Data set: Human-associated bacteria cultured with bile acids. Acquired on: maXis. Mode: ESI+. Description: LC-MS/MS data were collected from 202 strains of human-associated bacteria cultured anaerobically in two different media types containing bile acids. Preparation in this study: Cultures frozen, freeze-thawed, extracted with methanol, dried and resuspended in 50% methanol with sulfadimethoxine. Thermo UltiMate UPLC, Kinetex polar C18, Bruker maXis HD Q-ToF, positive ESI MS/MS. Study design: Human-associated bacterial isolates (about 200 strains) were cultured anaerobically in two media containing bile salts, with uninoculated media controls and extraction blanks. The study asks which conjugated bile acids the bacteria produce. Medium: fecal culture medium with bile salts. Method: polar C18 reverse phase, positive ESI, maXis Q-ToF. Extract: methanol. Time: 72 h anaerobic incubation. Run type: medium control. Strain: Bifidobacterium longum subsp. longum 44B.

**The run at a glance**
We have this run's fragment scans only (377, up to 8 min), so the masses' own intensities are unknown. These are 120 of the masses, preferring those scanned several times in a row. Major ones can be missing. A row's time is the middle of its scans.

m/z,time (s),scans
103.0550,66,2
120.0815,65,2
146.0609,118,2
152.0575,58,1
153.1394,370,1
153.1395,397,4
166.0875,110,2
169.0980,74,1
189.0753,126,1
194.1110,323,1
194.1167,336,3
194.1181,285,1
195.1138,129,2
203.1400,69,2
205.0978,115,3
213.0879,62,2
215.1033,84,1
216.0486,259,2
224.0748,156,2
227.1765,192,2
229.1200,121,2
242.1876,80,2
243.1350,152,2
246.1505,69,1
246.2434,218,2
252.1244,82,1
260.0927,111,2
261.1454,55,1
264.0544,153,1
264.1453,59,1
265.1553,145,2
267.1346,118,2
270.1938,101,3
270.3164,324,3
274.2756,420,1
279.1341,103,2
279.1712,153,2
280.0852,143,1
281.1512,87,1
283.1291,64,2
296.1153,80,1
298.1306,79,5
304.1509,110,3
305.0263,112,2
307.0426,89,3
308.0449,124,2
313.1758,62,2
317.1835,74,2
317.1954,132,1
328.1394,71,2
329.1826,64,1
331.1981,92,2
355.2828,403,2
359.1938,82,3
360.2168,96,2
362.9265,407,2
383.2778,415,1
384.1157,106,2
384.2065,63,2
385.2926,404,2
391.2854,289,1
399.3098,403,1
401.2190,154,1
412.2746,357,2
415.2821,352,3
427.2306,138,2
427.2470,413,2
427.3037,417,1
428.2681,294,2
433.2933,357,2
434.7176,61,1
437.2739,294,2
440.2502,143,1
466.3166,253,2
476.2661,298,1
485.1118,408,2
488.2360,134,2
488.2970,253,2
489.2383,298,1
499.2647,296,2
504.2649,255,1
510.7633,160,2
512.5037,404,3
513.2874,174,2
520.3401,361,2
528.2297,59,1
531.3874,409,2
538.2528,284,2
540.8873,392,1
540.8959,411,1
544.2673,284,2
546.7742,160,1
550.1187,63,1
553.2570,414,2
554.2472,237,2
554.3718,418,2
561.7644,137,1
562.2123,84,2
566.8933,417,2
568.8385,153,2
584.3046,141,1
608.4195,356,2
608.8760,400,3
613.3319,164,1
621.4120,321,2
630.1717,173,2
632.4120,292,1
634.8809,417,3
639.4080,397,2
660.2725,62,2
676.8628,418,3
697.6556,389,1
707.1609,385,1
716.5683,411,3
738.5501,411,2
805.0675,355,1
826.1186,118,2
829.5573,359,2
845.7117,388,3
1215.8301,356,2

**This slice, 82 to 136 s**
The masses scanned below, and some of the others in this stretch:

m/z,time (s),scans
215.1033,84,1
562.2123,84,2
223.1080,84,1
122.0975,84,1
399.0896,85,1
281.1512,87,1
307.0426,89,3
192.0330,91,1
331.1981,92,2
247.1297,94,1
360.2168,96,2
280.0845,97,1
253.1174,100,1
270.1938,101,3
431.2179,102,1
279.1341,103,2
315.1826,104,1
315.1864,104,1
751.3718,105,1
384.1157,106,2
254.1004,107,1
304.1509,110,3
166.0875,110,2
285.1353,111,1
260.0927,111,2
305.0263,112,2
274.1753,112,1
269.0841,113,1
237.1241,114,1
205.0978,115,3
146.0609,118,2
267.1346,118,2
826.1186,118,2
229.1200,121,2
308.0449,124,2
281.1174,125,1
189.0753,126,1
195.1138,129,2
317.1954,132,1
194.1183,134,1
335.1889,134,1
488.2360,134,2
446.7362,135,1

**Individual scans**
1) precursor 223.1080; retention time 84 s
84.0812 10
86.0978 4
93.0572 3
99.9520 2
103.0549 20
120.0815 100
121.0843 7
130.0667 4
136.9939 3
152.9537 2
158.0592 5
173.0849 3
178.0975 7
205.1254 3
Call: Ion C11H15N2O3+, likely [M+H]+ of C11H14N2O3; structure open. Estimated probability 0.86. Likely class: Carboxylic acids and derivatives.
Peaks: 84.0812: C5H10N+; 103.0549: C8H7+; 120.0815: C8H10N+; 158.0592: C10H8NO+

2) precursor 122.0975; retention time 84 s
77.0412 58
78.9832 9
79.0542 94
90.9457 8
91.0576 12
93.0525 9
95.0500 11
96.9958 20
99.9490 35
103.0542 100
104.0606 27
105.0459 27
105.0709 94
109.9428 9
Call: Neutral losses: NH3 to 105.0709. Low-mass fragments fit 79.0542 C6H7+. Formula: undetermined. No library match.

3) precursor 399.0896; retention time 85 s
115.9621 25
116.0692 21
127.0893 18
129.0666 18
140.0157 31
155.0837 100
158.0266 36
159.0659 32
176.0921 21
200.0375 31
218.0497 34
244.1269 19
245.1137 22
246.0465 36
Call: Formula: undetermined. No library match.

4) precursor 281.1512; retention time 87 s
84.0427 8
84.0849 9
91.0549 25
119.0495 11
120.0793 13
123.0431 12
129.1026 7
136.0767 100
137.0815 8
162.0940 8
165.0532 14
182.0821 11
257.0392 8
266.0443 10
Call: Tentative composition C14H21N2O4+.

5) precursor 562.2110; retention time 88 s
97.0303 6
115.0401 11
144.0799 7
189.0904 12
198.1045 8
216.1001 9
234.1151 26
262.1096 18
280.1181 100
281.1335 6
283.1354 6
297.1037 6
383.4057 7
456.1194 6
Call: Tentative composition C24H36NO14+. This scan alone may not settle the call. Estimated probability 0.72.
Peaks: 144.0799: C10H10N+; 189.0904: C12H13O2+; 280.1181: C14H18NO5+; 281.1335: C22H17+

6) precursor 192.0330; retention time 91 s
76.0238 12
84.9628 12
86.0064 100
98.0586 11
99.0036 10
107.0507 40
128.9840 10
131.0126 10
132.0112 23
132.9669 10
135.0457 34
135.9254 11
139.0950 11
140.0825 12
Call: Tentative composition C6H10NO4S+.

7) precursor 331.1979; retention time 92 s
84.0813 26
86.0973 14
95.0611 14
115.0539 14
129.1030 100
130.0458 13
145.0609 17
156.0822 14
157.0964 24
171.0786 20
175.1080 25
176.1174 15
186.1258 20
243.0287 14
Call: Tentative composition C14H27N4O5+. Estimated probability 0.53.
Peaks: 84.0813: C5H10N+; 86.0973: C5H12N+; 95.0611: C5H7N2+; 115.0539: C9H7+; 129.1030: C6H13N2O+; 145.0609: C5H9N2O3+; 157.0964: C7H13N2O2+; 171.0786: C10H9N3+•; 175.1080: C7H15N2O3+; 176.1174: C10H14N3+

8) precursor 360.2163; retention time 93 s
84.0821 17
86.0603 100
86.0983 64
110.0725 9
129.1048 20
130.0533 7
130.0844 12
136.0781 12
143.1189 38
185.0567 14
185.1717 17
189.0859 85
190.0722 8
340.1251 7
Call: Tentative composition C21H30NO4+. This scan alone may not settle the call. Much of the strong signal is not assigned to this ion.

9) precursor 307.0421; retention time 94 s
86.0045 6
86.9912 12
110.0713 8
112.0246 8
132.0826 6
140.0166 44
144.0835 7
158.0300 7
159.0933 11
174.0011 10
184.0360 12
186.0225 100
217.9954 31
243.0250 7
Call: Tentative composition C10H15N2O5S2+. This scan alone may not settle the call. Estimated probability 0.66.
Peaks: 112.0246: CH6NO5+; 140.0166: C6H6NOS+; 144.0835: C7H14NS+; 184.0360: C8H8O5+•; 186.0225: C7H8NO3S+; 217.9954: C10H6N2S2+•; 243.0250: C9H11N2O2S2+ loss of CH2O2 + H2O

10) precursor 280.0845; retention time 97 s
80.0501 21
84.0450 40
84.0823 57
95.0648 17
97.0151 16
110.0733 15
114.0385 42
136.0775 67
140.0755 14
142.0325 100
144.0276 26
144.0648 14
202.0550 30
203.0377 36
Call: Composition C10H18NO6S+; not identified further. This scan alone may not settle the call.

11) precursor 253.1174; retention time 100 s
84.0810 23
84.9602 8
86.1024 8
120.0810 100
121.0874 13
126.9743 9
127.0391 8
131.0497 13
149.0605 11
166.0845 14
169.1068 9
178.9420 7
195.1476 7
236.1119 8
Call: Ion C12H17N2O4+, likely [M+H]+ of C12H16N2O4; structure open. This scan alone may not settle the call. Estimated probability 0.79.
Ranked candidates for C12H16N2O4 [M+H]+: H-Phe-Ser-OH, NC(Cc1ccccc1)C(=O)NC(CO)C(=O)O (0.11); Ser-phe, NC(CO)C(=O)NC(Cc1ccccc1)C(=O)O (0.04); other (0.85)
Peaks: 84.0810: C5H10N+; 120.0810: C8H10N+; 127.0391: C6H7O3+; 131.0497: C9H7O+; 149.0605: C9H9O2+

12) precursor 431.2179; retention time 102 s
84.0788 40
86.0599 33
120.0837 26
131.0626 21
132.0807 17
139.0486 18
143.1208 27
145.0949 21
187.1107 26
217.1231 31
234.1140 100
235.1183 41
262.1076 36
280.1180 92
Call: Tentative composition C23H31N2O6+. Estimated probability 0.53.
Peaks: 86.0599: C4H8NO+; 132.0807: C9H10N+; 187.1107: C13H15O+; 217.1231: C14H17O2+; 234.1140: C16H14N2+•; 262.1076: C14H16NO4+; 280.1180: C14H18NO5+

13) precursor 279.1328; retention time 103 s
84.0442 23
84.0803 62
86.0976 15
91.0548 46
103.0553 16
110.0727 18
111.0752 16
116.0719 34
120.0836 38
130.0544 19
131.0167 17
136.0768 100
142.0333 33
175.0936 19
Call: Tentative composition C14H19N2O4+. This scan alone may not settle the call.

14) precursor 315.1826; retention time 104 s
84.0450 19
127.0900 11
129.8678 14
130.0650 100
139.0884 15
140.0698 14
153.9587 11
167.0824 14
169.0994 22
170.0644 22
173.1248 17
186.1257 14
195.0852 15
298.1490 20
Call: Tentative composition C17H23N4O2+. This scan alone may not settle the call.

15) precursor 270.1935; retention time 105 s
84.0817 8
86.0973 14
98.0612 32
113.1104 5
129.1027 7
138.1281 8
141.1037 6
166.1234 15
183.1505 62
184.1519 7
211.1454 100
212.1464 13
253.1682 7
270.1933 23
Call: Tentative composition C12H24N5O2+. This scan alone may not settle the call.

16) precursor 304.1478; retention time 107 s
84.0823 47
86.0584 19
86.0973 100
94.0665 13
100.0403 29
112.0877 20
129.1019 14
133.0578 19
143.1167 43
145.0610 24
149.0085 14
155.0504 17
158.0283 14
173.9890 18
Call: Low-mass fragments fit 86.0973 C5H12N+. Commonly read as 86.0973 (leucine or isoleucine immonium), though other structures fit. Formula: undetermined. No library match.

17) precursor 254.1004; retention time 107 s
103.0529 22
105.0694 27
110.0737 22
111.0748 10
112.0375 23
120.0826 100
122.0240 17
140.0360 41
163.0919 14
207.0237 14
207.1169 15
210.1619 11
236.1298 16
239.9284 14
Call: Low-mass fragments fit 105.0694 C8H9+. Formula: undetermined. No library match.

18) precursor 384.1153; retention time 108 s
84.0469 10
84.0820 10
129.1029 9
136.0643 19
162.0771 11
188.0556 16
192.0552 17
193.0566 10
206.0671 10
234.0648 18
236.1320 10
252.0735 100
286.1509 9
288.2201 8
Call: Tentatively S-N6-succinyladenosine, O=C(O)CC(Nc1ncnc2c1ncn2C1OC(CO)C(O)C1O)C(=O)O (C14H17N5O8, [M+H]+). Estimated probability 0.53. Likely class: Purine nucleosides.
Ranked candidates for C14H17N5O8 [M+H]+: S-N6-succinyladenosine, O=C(O)CC(Nc1ncnc2c1ncn2C1OC(CO)C(O)C1O)C(=O)O (0.53); other (0.47)
Peaks: 129.1029: C6H13N2O+; 162.0771: C7H8N5+; 193.0566: C4H9N4O5+; 234.0648: C11H10N2O4+•; 252.0735: C9H10N5O4+

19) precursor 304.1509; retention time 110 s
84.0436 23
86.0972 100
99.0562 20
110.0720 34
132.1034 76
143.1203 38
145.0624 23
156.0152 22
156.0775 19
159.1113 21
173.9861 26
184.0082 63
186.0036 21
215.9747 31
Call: Tentative composition C12H22N3O6+. This scan alone may not settle the call.

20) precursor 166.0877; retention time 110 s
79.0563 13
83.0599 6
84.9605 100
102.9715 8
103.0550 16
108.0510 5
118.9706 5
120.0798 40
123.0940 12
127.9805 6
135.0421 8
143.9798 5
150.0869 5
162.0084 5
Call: Low-mass fragments fit 103.0550 C8H7+. Formula: undetermined. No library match.

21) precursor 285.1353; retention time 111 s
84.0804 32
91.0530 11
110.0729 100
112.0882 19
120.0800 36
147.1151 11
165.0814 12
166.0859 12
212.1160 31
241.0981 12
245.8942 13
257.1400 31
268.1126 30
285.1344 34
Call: Ion C15H17N4O2+, likely [M+H]+ of C15H16N4O2; structure open. Estimated probability 0.74. Likely class: Carboxylic acids and derivatives.
Ranked candidates for C15H16N4O2 [M+H]+: CYCLO(-HIS-PHE), O=C1NC(Cc2cnc[nH]2)C(=O)NC1Cc1ccccc1 (0.43); other (0.57)
Peaks: 84.0804: C5H10N+; 120.0800: C8H10N+; 166.0859: C9H12NO2+; 241.0981: C14H13N2O2+ loss of CH4N2; 257.1400: C14H17N4O+ loss of CO; 285.1344: C15H17N4O2+ precursor

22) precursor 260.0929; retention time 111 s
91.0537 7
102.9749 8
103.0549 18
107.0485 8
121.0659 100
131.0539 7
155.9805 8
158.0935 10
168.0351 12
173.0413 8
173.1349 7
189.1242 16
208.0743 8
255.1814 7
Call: Tentative composition C14H14NO4+. This scan alone may not settle the call.

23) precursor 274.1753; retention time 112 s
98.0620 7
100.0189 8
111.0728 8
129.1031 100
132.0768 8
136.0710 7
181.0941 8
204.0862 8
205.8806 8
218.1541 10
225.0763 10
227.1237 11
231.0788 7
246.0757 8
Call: Ion C12H24N3O4+, likely [M+H]+ of C12H23N3O4; structure open. This scan alone may not settle the call. Estimated probability 0.71.
Peaks: 129.1031: C6H13N2O+; 132.0768: C4H10N3O2+; 136.0710: C3H10N3O3+

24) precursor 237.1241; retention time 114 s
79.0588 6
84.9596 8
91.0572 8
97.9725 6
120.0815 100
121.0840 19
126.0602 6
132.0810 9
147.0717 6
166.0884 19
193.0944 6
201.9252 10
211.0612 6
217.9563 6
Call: Ion C12H17N2O3+, likely [M+H]+ of C12H16N2O3; structure open. Estimated probability 0.76.
Ranked candidates for C12H16N2O3 [M+H]+: beta-Ala-Phe, NCCC(=O)NC(Cc1ccccc1)C(=O)O (0.20); Ala-phe, CC(N)C(=O)NC(Cc1ccccc1)C(=O)O (0.07); other (0.73)
Peaks: 120.0815: C8H10N+; 132.0810: C9H10N+

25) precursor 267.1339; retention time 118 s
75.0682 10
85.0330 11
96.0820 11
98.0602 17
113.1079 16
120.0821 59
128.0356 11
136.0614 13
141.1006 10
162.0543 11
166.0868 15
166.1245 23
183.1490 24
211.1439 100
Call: Ion C13H19N2O4+, likely [M+H]+ of C13H18N2O4; structure open. Estimated probability 0.89. Likely class: Carboxylic acids and derivatives. This scan alone may not settle the call.
Peaks: 98.0602: C5H8NO+; 113.1079: C6H13N2+; 136.0614: C4H10NO4+; 162.0543: C9H8NO2+; 166.0868: C9H12NO2+; 183.1490: C10H19N2O+ loss of C3O3; 211.1439: C11H19N2O2+ loss of C2O2

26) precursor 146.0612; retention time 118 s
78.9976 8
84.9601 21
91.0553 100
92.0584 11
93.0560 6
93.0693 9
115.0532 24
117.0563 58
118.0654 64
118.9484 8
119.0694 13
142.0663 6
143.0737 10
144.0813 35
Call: Neutral losses: CO to 118.0654. Low-mass fragments fit 118.0654 C8H8N+. Formula: undetermined. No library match.

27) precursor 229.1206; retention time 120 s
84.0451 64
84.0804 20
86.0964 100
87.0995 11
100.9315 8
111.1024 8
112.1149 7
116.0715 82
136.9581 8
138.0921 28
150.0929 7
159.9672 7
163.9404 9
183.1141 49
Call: Neutral losses: CH2O2 to 183.1141. Low-mass fragments fit 138.0921 C8H12NO+, 116.0715 C5H10NO2+, 86.0964 C5H12N+, 84.0804 C5H10N+, 84.0451 C4H6NO+. Commonly read as 86.0964 (leucine or isoleucine immonium), 84.0804 (lysine or pipecolate immonium), 84.0451 (glutamate or glutamine fragment), though other structures fit. Formula: undetermined. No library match.

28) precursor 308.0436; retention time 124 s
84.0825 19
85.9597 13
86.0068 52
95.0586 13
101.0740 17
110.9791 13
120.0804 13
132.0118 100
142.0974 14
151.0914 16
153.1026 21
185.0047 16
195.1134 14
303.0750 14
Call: Neutral losses: C6H8O6 to 132.0118. Low-mass fragments fit 120.0804 C8H10N+. Formula: undetermined. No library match.

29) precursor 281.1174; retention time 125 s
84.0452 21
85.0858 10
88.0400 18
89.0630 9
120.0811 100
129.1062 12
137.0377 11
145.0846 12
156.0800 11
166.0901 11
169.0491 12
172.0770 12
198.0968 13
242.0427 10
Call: Low-mass fragments fit 156.0800 C11H10N+, 120.0811 C8H10N+, 88.0400 C3H6NO2+, 84.0452 C4H6NO+. Commonly read as 120.0811 (phenylalanine immonium), 84.0452 (glutamate or glutamine fragment), though other structures fit. Formula: undetermined. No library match.

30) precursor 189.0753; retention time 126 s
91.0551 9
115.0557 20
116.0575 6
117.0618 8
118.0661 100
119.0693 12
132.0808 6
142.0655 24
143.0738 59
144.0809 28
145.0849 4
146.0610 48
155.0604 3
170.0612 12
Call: Low-mass fragments fit 91.0551 C7H7+. Formula: undetermined. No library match.

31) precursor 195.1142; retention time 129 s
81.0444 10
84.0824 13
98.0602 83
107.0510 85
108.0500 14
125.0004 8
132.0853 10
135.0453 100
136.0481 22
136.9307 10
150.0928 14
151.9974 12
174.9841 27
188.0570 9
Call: Composition C10H15N2O2+; not identified further. This scan alone may not settle the call.

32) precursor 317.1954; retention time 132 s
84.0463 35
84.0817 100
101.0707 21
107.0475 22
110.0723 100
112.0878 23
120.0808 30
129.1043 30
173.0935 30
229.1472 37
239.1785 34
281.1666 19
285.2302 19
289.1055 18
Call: Low-mass fragments fit 120.0808 C8H10N+, 101.0707 C4H9N2O+, 84.0817 C5H10N+. Commonly read as 120.0808 (phenylalanine immonium), 84.0817 (lysine or pipecolate immonium), though other structures fit. Formula: undetermined. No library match.

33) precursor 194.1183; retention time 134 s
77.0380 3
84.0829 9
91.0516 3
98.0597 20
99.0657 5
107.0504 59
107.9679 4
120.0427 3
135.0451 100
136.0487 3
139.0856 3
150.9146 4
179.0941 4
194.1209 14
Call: Composition C11H16NO2+; not identified further. This scan alone may not settle the call.

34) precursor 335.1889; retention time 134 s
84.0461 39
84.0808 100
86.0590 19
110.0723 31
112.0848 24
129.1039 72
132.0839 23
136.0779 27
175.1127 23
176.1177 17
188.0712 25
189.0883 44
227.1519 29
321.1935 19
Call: Low-mass fragments fit 84.0808 C5H10N+. Commonly read as 84.0808 (lysine or pipecolate immonium), though other structures fit. Formula: undetermined. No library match.

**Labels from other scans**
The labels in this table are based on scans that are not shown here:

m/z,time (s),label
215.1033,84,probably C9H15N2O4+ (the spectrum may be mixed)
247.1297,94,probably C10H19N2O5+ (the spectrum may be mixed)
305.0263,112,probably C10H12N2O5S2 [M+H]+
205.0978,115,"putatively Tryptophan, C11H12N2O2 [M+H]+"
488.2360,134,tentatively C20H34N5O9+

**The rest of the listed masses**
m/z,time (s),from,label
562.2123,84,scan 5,tentatively C24H36NO14+
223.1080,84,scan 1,probably C11H14N2O3 [M+H]+
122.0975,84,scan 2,not assigned
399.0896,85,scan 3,not assigned
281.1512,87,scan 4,tentatively C14H21N2O4+
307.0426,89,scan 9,tentatively C10H15N2O5S2+
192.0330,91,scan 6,tentatively C6H10NO4S+
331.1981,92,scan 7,tentatively C14H27N4O5+
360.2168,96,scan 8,tentatively C21H30NO4+ (the spectrum may be mixed)
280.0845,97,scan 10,probably C10H18NO6S+
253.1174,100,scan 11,probably C12H16N2O4 [M+H]+
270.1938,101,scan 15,tentatively C12H24N5O2+
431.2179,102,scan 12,tentatively C23H31N2O6+
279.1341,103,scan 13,tentatively C14H19N2O4+
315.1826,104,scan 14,tentatively C17H23N4O2+
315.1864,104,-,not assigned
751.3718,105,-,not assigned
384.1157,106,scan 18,"tentatively S-N6-succinyladenosine, C14H17N5O8 [M+H]+"
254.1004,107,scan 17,not assigned
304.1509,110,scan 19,tentatively C12H22N3O6+
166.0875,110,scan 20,not assigned
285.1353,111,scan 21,probably C15H16N4O2 [M+H]+
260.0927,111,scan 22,tentatively C14H14NO4+
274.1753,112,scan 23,probably C12H23N3O4 [M+H]+
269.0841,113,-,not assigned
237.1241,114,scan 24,probably C12H16N2O3 [M+H]+
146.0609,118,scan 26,not assigned
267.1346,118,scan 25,probably C13H18N2O4 [M+H]+
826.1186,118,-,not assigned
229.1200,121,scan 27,not assigned
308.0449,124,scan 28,not assigned
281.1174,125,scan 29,not assigned
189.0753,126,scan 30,not assigned
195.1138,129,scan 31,probably C10H15N2O2+
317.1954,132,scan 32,not assigned
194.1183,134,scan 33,probably C11H16NO2+
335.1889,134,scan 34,not assigned
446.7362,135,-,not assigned